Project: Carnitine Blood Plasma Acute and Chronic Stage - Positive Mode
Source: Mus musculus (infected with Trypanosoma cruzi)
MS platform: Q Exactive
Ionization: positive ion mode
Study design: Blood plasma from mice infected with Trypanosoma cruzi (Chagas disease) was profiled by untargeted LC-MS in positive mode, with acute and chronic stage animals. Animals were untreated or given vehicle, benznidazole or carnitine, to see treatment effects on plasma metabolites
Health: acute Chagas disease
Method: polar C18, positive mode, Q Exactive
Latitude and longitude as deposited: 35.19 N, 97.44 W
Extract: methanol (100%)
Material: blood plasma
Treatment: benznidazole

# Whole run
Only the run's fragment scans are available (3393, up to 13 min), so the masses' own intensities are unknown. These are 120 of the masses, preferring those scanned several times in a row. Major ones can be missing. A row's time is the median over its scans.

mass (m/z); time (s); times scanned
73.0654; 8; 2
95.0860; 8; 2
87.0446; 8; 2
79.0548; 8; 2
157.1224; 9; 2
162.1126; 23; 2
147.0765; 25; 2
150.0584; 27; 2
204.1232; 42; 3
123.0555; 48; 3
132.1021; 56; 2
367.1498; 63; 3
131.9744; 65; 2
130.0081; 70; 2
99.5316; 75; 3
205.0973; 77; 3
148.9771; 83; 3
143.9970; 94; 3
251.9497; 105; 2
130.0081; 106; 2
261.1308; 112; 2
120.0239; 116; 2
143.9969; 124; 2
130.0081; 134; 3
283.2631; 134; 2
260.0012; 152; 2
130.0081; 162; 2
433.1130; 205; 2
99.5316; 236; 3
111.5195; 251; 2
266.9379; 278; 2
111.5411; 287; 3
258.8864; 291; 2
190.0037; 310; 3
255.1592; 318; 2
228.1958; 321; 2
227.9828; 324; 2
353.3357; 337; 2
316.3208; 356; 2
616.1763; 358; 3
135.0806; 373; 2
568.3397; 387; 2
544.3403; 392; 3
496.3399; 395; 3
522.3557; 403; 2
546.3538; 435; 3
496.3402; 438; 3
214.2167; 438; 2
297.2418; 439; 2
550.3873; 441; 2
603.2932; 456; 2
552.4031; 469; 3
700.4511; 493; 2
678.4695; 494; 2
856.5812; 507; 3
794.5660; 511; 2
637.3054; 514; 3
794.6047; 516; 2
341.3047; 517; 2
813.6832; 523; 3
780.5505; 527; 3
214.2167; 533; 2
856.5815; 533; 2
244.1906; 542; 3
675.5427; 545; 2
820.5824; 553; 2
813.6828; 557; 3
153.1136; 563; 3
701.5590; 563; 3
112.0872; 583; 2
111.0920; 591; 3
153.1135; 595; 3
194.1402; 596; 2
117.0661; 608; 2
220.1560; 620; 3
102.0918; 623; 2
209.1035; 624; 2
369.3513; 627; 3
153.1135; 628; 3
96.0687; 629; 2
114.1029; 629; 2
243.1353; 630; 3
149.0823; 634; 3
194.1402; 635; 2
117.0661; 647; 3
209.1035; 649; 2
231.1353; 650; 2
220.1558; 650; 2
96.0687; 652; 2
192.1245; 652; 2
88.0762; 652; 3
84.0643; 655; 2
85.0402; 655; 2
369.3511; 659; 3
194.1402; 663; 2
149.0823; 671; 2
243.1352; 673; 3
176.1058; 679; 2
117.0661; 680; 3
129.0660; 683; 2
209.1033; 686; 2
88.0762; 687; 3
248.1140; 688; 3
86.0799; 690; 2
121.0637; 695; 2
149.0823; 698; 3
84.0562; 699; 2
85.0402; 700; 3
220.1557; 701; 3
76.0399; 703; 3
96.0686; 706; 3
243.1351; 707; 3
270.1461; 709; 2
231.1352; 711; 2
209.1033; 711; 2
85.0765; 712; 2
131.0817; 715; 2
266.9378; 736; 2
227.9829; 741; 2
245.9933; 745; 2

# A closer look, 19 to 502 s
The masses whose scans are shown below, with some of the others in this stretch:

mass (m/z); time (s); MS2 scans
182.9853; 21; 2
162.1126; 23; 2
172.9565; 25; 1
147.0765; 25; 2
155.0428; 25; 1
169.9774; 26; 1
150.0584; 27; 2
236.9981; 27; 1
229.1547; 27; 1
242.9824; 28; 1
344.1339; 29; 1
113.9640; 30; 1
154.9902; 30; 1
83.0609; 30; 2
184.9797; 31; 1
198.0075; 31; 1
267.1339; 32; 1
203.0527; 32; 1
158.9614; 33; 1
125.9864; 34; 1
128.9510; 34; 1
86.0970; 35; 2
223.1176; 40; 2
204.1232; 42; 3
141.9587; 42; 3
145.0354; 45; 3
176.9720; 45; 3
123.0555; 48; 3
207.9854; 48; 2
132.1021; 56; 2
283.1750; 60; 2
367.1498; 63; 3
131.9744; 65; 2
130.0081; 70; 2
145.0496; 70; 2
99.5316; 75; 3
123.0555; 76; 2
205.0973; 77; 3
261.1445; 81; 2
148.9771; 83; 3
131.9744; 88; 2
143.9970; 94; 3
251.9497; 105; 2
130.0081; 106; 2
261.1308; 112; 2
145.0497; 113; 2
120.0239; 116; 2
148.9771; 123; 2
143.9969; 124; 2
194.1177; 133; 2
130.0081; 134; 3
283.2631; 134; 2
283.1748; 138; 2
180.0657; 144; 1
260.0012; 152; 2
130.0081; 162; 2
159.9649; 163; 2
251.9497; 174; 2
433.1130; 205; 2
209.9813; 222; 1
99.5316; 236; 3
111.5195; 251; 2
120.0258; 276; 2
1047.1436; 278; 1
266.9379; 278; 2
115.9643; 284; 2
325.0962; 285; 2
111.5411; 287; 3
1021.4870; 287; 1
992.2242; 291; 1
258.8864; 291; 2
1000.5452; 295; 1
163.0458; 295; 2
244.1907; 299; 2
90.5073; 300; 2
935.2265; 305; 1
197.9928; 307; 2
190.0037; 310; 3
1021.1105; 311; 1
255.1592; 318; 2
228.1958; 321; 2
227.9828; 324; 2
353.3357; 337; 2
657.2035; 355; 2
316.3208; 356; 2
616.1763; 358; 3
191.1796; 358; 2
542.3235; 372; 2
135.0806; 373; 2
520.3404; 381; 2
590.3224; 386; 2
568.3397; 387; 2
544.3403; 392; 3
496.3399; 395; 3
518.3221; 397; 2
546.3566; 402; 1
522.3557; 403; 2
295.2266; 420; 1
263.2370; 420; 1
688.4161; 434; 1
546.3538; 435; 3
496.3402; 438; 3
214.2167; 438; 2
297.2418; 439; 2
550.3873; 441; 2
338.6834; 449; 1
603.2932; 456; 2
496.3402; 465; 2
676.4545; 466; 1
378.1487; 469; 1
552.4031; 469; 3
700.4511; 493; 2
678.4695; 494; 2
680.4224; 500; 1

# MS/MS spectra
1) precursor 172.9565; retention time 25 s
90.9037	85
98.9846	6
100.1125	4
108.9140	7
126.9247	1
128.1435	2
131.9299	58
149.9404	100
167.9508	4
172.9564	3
Reads as inorganic or metal-containing ion.

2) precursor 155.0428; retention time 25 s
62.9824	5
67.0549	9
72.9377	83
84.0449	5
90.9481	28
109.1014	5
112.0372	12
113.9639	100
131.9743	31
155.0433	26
Ion formula probably C4H8N2NaO3+. Much of the strong signal is not assigned to this ion.

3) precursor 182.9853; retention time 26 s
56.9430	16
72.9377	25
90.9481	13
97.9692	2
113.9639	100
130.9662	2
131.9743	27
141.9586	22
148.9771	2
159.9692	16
Reads as inorganic or metal-containing ion.

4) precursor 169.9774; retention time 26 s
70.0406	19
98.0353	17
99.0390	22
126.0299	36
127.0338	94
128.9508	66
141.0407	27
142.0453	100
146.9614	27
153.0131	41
Probably not a sample metabolite as such: iron adduct ion, FeC4H6N2O2+.

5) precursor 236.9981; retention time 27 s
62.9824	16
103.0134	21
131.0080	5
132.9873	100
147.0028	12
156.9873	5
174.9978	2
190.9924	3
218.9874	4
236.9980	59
Reads as inorganic or metal-containing ion. This scan alone may not settle the call.

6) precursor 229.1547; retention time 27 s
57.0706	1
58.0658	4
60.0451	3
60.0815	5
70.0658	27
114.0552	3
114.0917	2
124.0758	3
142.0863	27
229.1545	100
[M]+ of C11H21N2O3; best candidate, uncertain: Tmap, CC(C(=O)N1CCCC1C(=O)[O-])[N+](C)(C)C.
Ranked candidates for C11H20N2O3 [M]+:
  Tmap, CC(C(=O)N1CCCC1C(=O)[O-])[N+](C)(C)C: 0.70
  something else: 0.30
Peak formulas, by exact mass:
  229.1545: C11H21N2O3+ precursor
  142.0863: C7H12NO2+ (loss of C4H9NO)
  124.0758: C7H10NO+
  114.0917: C6H12NO+
  114.0552: C5H8NO2+
  70.0658: C4H8N+
  60.0815: C3H10N+
  60.0451: C2H6NO+
  58.0658: C3H8N+
  57.0706: C4H9+

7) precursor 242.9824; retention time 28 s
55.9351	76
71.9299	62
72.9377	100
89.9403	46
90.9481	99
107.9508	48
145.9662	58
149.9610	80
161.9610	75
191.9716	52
Reads as inorganic or metal-containing ion.

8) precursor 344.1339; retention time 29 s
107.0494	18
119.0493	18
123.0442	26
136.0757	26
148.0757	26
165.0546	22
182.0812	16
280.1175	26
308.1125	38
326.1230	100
Ion C15H22NO8+, likely [M+H]+ of C15H21NO8; structure open.
Ranked candidates for C15H21NO8 [M+H]+:
  N-(1-deoxy-fructopyranos-1-yl)-tyrosine betaine, O=C(O)C(Cc1ccc(O)cc1)NCC1(O)OCC(O)C(O)C1O: 0.18
  N-Fructosyl tyrosine, O=C(O)C(Cc1ccc(O)cc1)NCC1(O)OC(CO)C(O)C1O: 0.17
  O=C(O)C(Cc1ccc(O)cc1)NCC(=O)C(O)C(O)C(O)CO: 0.03
  something else: 0.62
Peak formulas, by exact mass:
  326.1230: C15H20NO7+ (loss of H2O)
  308.1125: C15H18NO6+ (loss of 2 H2O)
  280.1175: C14H18NO5+ (loss of CH2O2 + H2O)
  182.0812: C9H12NO3+
  165.0546: C9H9O3+
  148.0757: C9H10NO+
  136.0757: C8H10NO+
  123.0442: C7H7O2+
  119.0493: C8H7O+
  107.0494: C7H7O+

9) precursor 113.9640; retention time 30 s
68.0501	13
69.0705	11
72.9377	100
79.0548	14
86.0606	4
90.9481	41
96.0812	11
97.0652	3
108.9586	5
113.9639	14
Probably not a sample metabolite as such: iron adduct ion, FeC2H4NO+.

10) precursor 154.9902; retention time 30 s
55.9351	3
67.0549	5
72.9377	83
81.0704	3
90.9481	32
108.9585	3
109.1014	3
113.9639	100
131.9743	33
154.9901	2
Reads as inorganic or metal-containing ion.

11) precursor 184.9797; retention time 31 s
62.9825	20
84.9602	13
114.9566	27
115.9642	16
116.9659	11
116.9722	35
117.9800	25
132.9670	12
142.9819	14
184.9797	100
Reads as inorganic or metal-containing ion.

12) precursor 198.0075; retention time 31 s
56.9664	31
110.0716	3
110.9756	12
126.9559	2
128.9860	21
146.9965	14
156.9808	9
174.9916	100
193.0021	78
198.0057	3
Probably not a sample metabolite as such: calcium adduct ion, CaC6H8NO4+.

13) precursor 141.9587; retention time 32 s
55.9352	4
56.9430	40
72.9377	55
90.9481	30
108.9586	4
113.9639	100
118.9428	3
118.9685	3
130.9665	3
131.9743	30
Reads as inorganic or metal-containing ion.

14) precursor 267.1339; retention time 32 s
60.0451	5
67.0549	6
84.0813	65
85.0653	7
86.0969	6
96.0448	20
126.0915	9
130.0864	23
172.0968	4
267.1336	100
Ion C13H19N2O4+, likely [M+H]+ of C13H18N2O4; structure open. Likely class: Carboxylic acids and derivatives.
Ranked candidates for C13H18N2O4 [M+H]+:
  CC(=O)NC(CCCCn1ccc(=O)cc1)C(=O)O (in silico): 0.12
  CC(=O)NC(CCCC[n+]1cccc(O)c1)C(=O)[O-] (in silico): 0.03
  something else: 0.85
Peak formulas, by exact mass:
  267.1336: C13H19N2O4+ precursor
  172.0968: C8H14NO3+ (loss of C5H5NO)
  130.0864: C6H12NO2+
  126.0915: C7H12NO+
  96.0448: C5H6NO+
  86.0969: C5H12N+
  85.0653: C5H9O+
  84.0813: C5H10N+
  67.0549: C5H7+
  60.0451: C2H6NO+

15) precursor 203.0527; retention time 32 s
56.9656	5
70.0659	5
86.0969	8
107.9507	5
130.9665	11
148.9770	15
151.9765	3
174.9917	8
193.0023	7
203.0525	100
Reads as inorganic or metal-containing ion. This scan alone may not settle the call.

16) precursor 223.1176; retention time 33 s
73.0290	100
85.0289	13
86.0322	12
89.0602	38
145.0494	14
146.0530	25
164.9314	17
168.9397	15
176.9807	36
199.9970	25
Likely 2-[2-[2-(2-hydroxyethoxy)ethoxy]ethoxy]ethyl formate, O=COCCOCCOCCOCCO (C9H18O6, [M+H]+).
Ranked candidates for C9H18O6 [M+H]+:
  2-[2-[2-(2-hydroxyethoxy)ethoxy]ethoxy]ethyl formate, O=COCCOCCOCCOCCO: 0.74
  something else: 0.26
Peak formulas, by exact mass:
  145.0494: C6H9O4+
  89.0602: C4H9O2+
  85.0289: C4H5O2+
  73.0290: C3H5O2+

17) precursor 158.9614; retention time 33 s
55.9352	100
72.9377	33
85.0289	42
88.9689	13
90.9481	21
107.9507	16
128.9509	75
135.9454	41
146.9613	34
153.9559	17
Reads as salt cluster ion.

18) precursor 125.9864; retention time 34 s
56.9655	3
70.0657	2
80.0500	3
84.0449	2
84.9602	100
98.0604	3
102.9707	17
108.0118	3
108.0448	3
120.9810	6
Probably not a sample metabolite as such: calcium adduct ion, CaC3H4NO2+.

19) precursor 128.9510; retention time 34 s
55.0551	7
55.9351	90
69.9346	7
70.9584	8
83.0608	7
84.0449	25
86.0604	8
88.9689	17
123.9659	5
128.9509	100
Reads as inorganic or metal-containing ion.

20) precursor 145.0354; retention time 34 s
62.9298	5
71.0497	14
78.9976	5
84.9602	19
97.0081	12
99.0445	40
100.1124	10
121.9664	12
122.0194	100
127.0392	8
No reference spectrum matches. No confident formula.

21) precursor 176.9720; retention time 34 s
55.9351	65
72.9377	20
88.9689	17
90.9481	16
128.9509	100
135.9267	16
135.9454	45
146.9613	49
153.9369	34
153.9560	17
Reads as inorganic or metal-containing ion.

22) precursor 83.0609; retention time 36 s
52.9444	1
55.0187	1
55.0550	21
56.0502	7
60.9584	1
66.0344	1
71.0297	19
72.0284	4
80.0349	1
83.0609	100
Ion C4H7N2+, likely [M+H]+ of C4H6N2; structure open.

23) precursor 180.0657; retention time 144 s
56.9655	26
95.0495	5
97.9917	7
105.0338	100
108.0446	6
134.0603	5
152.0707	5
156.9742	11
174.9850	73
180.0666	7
Composition C9H10NO3+; not identified further. Much of the strong signal is not assigned to this ion.

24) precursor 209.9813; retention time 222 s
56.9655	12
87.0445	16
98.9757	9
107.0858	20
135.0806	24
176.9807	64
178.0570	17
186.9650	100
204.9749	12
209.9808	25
Reads as metal adduct ion.

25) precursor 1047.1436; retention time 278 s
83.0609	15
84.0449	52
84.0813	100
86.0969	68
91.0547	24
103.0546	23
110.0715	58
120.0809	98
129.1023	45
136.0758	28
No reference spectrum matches. No confident formula. Fragments with one fitting formula: 120.0809 C8H10N+, 110.0715 C5H8N3+, 103.0546 C8H7+, 91.0547 C7H7+, 86.0969 C5H12N+, 84.0813 C5H10N+, 84.0449 C4H6NO+, 83.0609 C4H7N2+. Often a marker: 120.0809 (phenylalanine immonium), 110.0715 (histidine immonium), 91.0547 (benzyl or tropylium); isomers are possible.

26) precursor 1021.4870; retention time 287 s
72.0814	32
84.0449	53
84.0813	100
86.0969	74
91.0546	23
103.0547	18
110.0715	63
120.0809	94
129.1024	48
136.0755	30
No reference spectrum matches. No confident formula. Fragments with one fitting formula: 120.0809 C8H10N+, 110.0715 C5H8N3+, 103.0547 C8H7+, 91.0546 C7H7+, 86.0969 C5H12N+, 84.0813 C5H10N+, 84.0449 C4H6NO+, 72.0814 C4H10N+. Often a marker: 120.0809 (phenylalanine immonium), 110.0715 (histidine immonium), 91.0546 (benzyl or tropylium); isomers are possible.

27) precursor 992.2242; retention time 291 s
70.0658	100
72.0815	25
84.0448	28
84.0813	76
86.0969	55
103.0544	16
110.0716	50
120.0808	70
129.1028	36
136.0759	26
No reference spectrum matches. No confident formula. Fragments with one fitting formula: 129.1028 C6H13N2O+, 120.0808 C8H10N+, 110.0716 C5H8N3+, 103.0544 C8H7+, 86.0969 C5H12N+, 84.0813 C5H10N+, 84.0448 C4H6NO+, 72.0815 C4H10N+, 70.0658 C4H8N+. Often a marker: 120.0808 (phenylalanine immonium), 110.0716 (histidine immonium), 86.0969 (leucine or isoleucine immonium); isomers are possible.

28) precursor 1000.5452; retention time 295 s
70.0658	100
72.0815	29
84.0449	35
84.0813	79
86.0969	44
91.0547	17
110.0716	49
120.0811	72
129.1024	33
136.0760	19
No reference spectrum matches. No confident formula. Fragments with one fitting formula: 136.0760 C8H10NO+, 120.0811 C8H10N+, 110.0716 C5H8N3+, 91.0547 C7H7+, 86.0969 C5H12N+, 84.0813 C5H10N+, 84.0449 C4H6NO+, 72.0815 C4H10N+, 70.0658 C4H8N+. Often a marker: 136.0760 (tyrosine immonium), 120.0811 (phenylalanine immonium), 110.0716 (histidine immonium); isomers are possible.

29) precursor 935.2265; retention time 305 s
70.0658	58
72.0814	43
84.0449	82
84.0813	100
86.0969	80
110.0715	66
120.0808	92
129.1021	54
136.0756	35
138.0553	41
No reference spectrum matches. No confident formula. Fragments with one fitting formula: 138.0553 C7H8NO2+, 120.0808 C8H10N+, 110.0715 C5H8N3+, 86.0969 C5H12N+, 84.0813 C5H10N+, 84.0449 C4H6NO+, 72.0814 C4H10N+, 70.0658 C4H8N+. Often a marker: 120.0808 (phenylalanine immonium), 110.0715 (histidine immonium), 86.0969 (leucine or isoleucine immonium); isomers are possible.

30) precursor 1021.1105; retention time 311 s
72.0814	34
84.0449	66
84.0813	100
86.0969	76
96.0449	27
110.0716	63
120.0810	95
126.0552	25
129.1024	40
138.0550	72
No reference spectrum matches. No confident formula. Fragments with one fitting formula: 126.0552 C6H8NO2+, 120.0810 C8H10N+, 110.0716 C5H8N3+, 96.0449 C5H6NO+, 86.0969 C5H12N+, 84.0813 C5H10N+, 84.0449 C4H6NO+, 72.0814 C4H10N+. Often a marker: 120.0810 (phenylalanine immonium), 110.0716 (histidine immonium), 86.0969 (leucine or isoleucine immonium); isomers are possible.

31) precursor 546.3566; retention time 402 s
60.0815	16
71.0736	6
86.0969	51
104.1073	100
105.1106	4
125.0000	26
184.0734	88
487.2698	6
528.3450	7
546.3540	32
Tentatively the lipid LPC 20:3 (C28H52NO7P, [M+H]+).
Peak formulas, by exact mass:
  546.3540: C28H53NO7P+ precursor
  528.3450: C28H51NO6P+ (loss of H2O)
  184.0734: C5H15NO4P+
  125.0000: C2H6O4P+
  104.1073: C5H14NO+
  86.0969: C5H12N+
  60.0815: C3H10N+

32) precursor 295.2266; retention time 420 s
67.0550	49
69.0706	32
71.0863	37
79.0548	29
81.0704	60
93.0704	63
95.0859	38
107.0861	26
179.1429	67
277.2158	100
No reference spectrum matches. No confident formula. Losses from the precursor: H2O to 277.2158. Fragments with one fitting formula: 107.0861 C8H11+, 95.0859 C7H11+, 93.0704 C7H9+, 81.0704 C6H9+, 79.0548 C6H7+, 71.0863 C5H11+, 69.0706 C5H9+, 67.0550 C5H7+.

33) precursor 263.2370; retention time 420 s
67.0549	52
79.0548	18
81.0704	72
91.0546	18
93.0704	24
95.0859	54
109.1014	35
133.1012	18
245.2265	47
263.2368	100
Composition C18H31O+; not identified further.
Peak formulas, by exact mass:
  263.2368: C18H31O+ precursor
  245.2265: C18H29+ (loss of H2O)
  133.1012: C10H13+
  109.1014: C8H13+
  95.0859: C7H11+
  93.0704: C7H9+
  91.0546: C7H7+
  81.0704: C6H9+
  79.0548: C6H7+
  67.0549: C5H7+

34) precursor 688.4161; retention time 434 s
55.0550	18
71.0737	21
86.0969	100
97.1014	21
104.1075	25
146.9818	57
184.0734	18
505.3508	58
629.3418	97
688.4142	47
Probably PC 25:1;O2, C33H64NO10P, as [M+Na]+.
Peak formulas, by exact mass:
  688.4142: C33H64NNaO10P+ precursor
  629.3418: C30H55NaO10P+ (loss of C3H9N)
  505.3508: C28H50NaO6+
  146.9818: C2H5NaO4P+
  104.1075: C5H14NO+
  97.1014: C7H13+
  86.0969: C5H12N+
  55.0550: C4H7+

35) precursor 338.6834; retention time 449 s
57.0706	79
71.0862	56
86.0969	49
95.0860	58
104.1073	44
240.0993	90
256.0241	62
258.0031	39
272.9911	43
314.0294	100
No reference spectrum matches. No confident formula. Fragments with one fitting formula: 104.1073 C5H14NO+, 95.0860 C7H11+, 86.0969 C5H12N+, 71.0862 C5H11+, 57.0706 C4H9+. Often a marker: 104.1073 (choline); isomers are possible.

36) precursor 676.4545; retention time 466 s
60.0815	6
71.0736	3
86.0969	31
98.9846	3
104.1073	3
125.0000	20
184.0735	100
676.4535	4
Ion formula probably C35H67NO9P+.
Peak formulas, by exact mass:
  676.4535: C35H67NO9P+ precursor
  184.0735: C5H15NO4P+
  125.0000: C2H6O4P+
  86.0969: C5H12N+
  60.0815: C3H10N+

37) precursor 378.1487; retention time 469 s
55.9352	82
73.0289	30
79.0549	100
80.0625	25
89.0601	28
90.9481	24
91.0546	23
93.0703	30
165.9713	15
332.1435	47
Probably not a sample metabolite as such: iron adduct ion, FeC16H33NO3Cl+.

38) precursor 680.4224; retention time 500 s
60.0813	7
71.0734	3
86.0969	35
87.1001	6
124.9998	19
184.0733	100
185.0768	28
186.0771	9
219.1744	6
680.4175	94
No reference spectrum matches. No confident formula. Fragments with one fitting formula: 86.0969 C5H12N+, 60.0813 C3H10N+.

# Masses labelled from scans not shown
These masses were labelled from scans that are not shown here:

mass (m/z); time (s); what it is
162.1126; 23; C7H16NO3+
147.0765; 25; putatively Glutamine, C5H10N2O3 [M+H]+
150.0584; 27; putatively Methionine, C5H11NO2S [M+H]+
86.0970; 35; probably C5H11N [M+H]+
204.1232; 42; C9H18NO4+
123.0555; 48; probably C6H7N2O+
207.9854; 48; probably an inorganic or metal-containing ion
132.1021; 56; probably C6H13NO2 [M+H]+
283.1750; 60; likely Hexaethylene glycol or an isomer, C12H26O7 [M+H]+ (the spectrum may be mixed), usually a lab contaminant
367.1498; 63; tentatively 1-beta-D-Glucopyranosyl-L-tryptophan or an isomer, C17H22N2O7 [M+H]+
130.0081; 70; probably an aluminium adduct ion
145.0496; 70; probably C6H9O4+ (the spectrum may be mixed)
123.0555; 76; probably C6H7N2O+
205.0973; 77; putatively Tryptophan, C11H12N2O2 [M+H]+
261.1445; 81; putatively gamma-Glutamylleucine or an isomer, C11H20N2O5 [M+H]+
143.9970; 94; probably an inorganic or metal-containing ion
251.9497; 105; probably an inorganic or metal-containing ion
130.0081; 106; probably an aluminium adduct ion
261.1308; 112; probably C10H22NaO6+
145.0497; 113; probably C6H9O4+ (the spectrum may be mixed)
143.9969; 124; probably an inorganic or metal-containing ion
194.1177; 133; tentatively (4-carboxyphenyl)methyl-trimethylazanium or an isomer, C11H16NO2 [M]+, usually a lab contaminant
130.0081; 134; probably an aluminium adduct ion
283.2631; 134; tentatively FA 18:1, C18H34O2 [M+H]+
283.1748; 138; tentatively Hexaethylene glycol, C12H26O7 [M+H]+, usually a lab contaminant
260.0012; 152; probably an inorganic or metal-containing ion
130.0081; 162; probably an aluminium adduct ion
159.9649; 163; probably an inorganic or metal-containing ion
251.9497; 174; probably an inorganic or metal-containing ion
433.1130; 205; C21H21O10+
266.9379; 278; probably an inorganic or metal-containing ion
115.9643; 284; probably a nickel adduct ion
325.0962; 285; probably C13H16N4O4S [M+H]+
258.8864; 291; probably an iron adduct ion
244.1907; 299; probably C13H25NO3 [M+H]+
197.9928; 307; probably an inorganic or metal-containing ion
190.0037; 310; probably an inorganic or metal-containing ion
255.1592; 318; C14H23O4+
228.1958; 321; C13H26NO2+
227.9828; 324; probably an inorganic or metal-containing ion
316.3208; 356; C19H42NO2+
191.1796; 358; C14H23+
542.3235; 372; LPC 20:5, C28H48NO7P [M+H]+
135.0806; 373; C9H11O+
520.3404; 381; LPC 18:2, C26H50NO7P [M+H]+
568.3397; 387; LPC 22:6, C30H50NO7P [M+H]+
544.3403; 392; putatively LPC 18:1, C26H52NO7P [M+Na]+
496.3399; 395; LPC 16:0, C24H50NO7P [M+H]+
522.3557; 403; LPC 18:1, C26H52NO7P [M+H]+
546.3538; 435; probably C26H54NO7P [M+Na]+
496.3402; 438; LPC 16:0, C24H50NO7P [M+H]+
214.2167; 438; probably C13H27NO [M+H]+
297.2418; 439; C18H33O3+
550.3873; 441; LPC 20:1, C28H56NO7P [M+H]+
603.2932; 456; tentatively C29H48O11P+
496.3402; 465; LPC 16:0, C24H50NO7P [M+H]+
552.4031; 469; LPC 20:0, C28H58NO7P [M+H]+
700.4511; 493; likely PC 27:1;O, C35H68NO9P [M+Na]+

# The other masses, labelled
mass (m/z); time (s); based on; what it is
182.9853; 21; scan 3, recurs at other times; probably an inorganic or metal-containing ion (perhaps background, or a peak's tail)
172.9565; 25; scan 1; probably an inorganic or metal-containing ion
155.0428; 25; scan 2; tentatively C4H8N2NaO3+ (the spectrum may be mixed)
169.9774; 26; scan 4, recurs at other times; probably an iron adduct ion (perhaps background, or a peak's tail)
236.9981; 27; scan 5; probably an inorganic or metal-containing ion
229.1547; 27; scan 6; tentatively Tmap, C11H21N2O3 [M]+
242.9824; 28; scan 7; probably an inorganic or metal-containing ion
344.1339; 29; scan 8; probably C15H21NO8 [M+H]+
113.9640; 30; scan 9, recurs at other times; probably an iron adduct ion (perhaps background, or a peak's tail)
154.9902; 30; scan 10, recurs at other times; probably an inorganic or metal-containing ion (perhaps background, or a peak's tail)
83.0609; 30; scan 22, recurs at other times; probably C4H6N2 [M+H]+ (perhaps background, or a peak's tail)
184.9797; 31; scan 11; probably an inorganic or metal-containing ion
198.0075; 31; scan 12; probably a calcium adduct ion
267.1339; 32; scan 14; probably C13H18N2O4 [M+H]+
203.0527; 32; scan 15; probably an inorganic or metal-containing ion
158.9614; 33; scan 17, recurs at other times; probably a salt cluster ion (perhaps background, or a peak's tail)
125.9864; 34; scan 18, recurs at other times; probably a calcium adduct ion (perhaps background, or a peak's tail)
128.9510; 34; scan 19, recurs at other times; probably an inorganic or metal-containing ion (perhaps background, or a peak's tail)
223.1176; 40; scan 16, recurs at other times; likely 2-[2-[2-(2-hydroxyethoxy)ethoxy]ethoxy]ethyl formate, C9H18O6 [M+H]+, usually a lab contaminant (perhaps background, or a peak's tail)
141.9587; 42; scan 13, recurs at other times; probably an inorganic or metal-containing ion (perhaps background, or a peak's tail)
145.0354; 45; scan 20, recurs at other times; unknown (perhaps background, or a peak's tail)
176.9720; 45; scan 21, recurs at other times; probably an inorganic or metal-containing ion (perhaps background, or a peak's tail)
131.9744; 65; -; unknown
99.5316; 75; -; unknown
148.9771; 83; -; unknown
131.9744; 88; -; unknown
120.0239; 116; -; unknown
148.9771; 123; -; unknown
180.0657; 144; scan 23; probably C9H10NO3+ (the spectrum may be mixed)
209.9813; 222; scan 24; probably a metal adduct ion
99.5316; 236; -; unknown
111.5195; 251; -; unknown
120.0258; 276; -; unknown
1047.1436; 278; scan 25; unknown
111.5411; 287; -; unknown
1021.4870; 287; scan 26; unknown
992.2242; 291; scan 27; unknown
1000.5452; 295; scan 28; unknown
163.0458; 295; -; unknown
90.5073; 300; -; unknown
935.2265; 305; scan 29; unknown
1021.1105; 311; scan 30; unknown
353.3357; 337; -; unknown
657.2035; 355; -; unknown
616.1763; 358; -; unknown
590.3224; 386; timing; probably [M+Na]+ of the molecule that gives 568.3397 (LPC 22:6)
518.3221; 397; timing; probably [M+Na]+ of the molecule that gives 496.3399 (LPC 16:0)
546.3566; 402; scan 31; tentatively LPC 20:3, C28H52NO7P [M+H]+
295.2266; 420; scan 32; unknown
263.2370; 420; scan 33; C18H31O+
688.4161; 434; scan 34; likely PC 25:1;O2, C33H64NO10P [M+Na]+
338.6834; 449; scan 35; unknown
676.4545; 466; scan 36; tentatively C35H67NO9P+
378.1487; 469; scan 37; probably an iron adduct ion
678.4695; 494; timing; probably [M+H]+ of the molecule that gives 700.4511 (likely PC 27:1;O)
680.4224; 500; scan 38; unknown

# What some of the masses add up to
- At 387 s, 2 masses probably come from one molecule, LPC 22:6 (C30H50NO7P): 568.3397 [M+H]+ and 590.3224 [M+Na]+.
- At 395 s, 2 masses probably come from one molecule, LPC 16:0 (C24H50NO7P): 496.3399 [M+H]+ and 518.3221 [M+Na]+.
- At 493 s, 2 masses probably come from one molecule, likely PC 27:1;O (C35H68NO9P): 700.4511 [M+Na]+ and 678.4695 [M+H]+.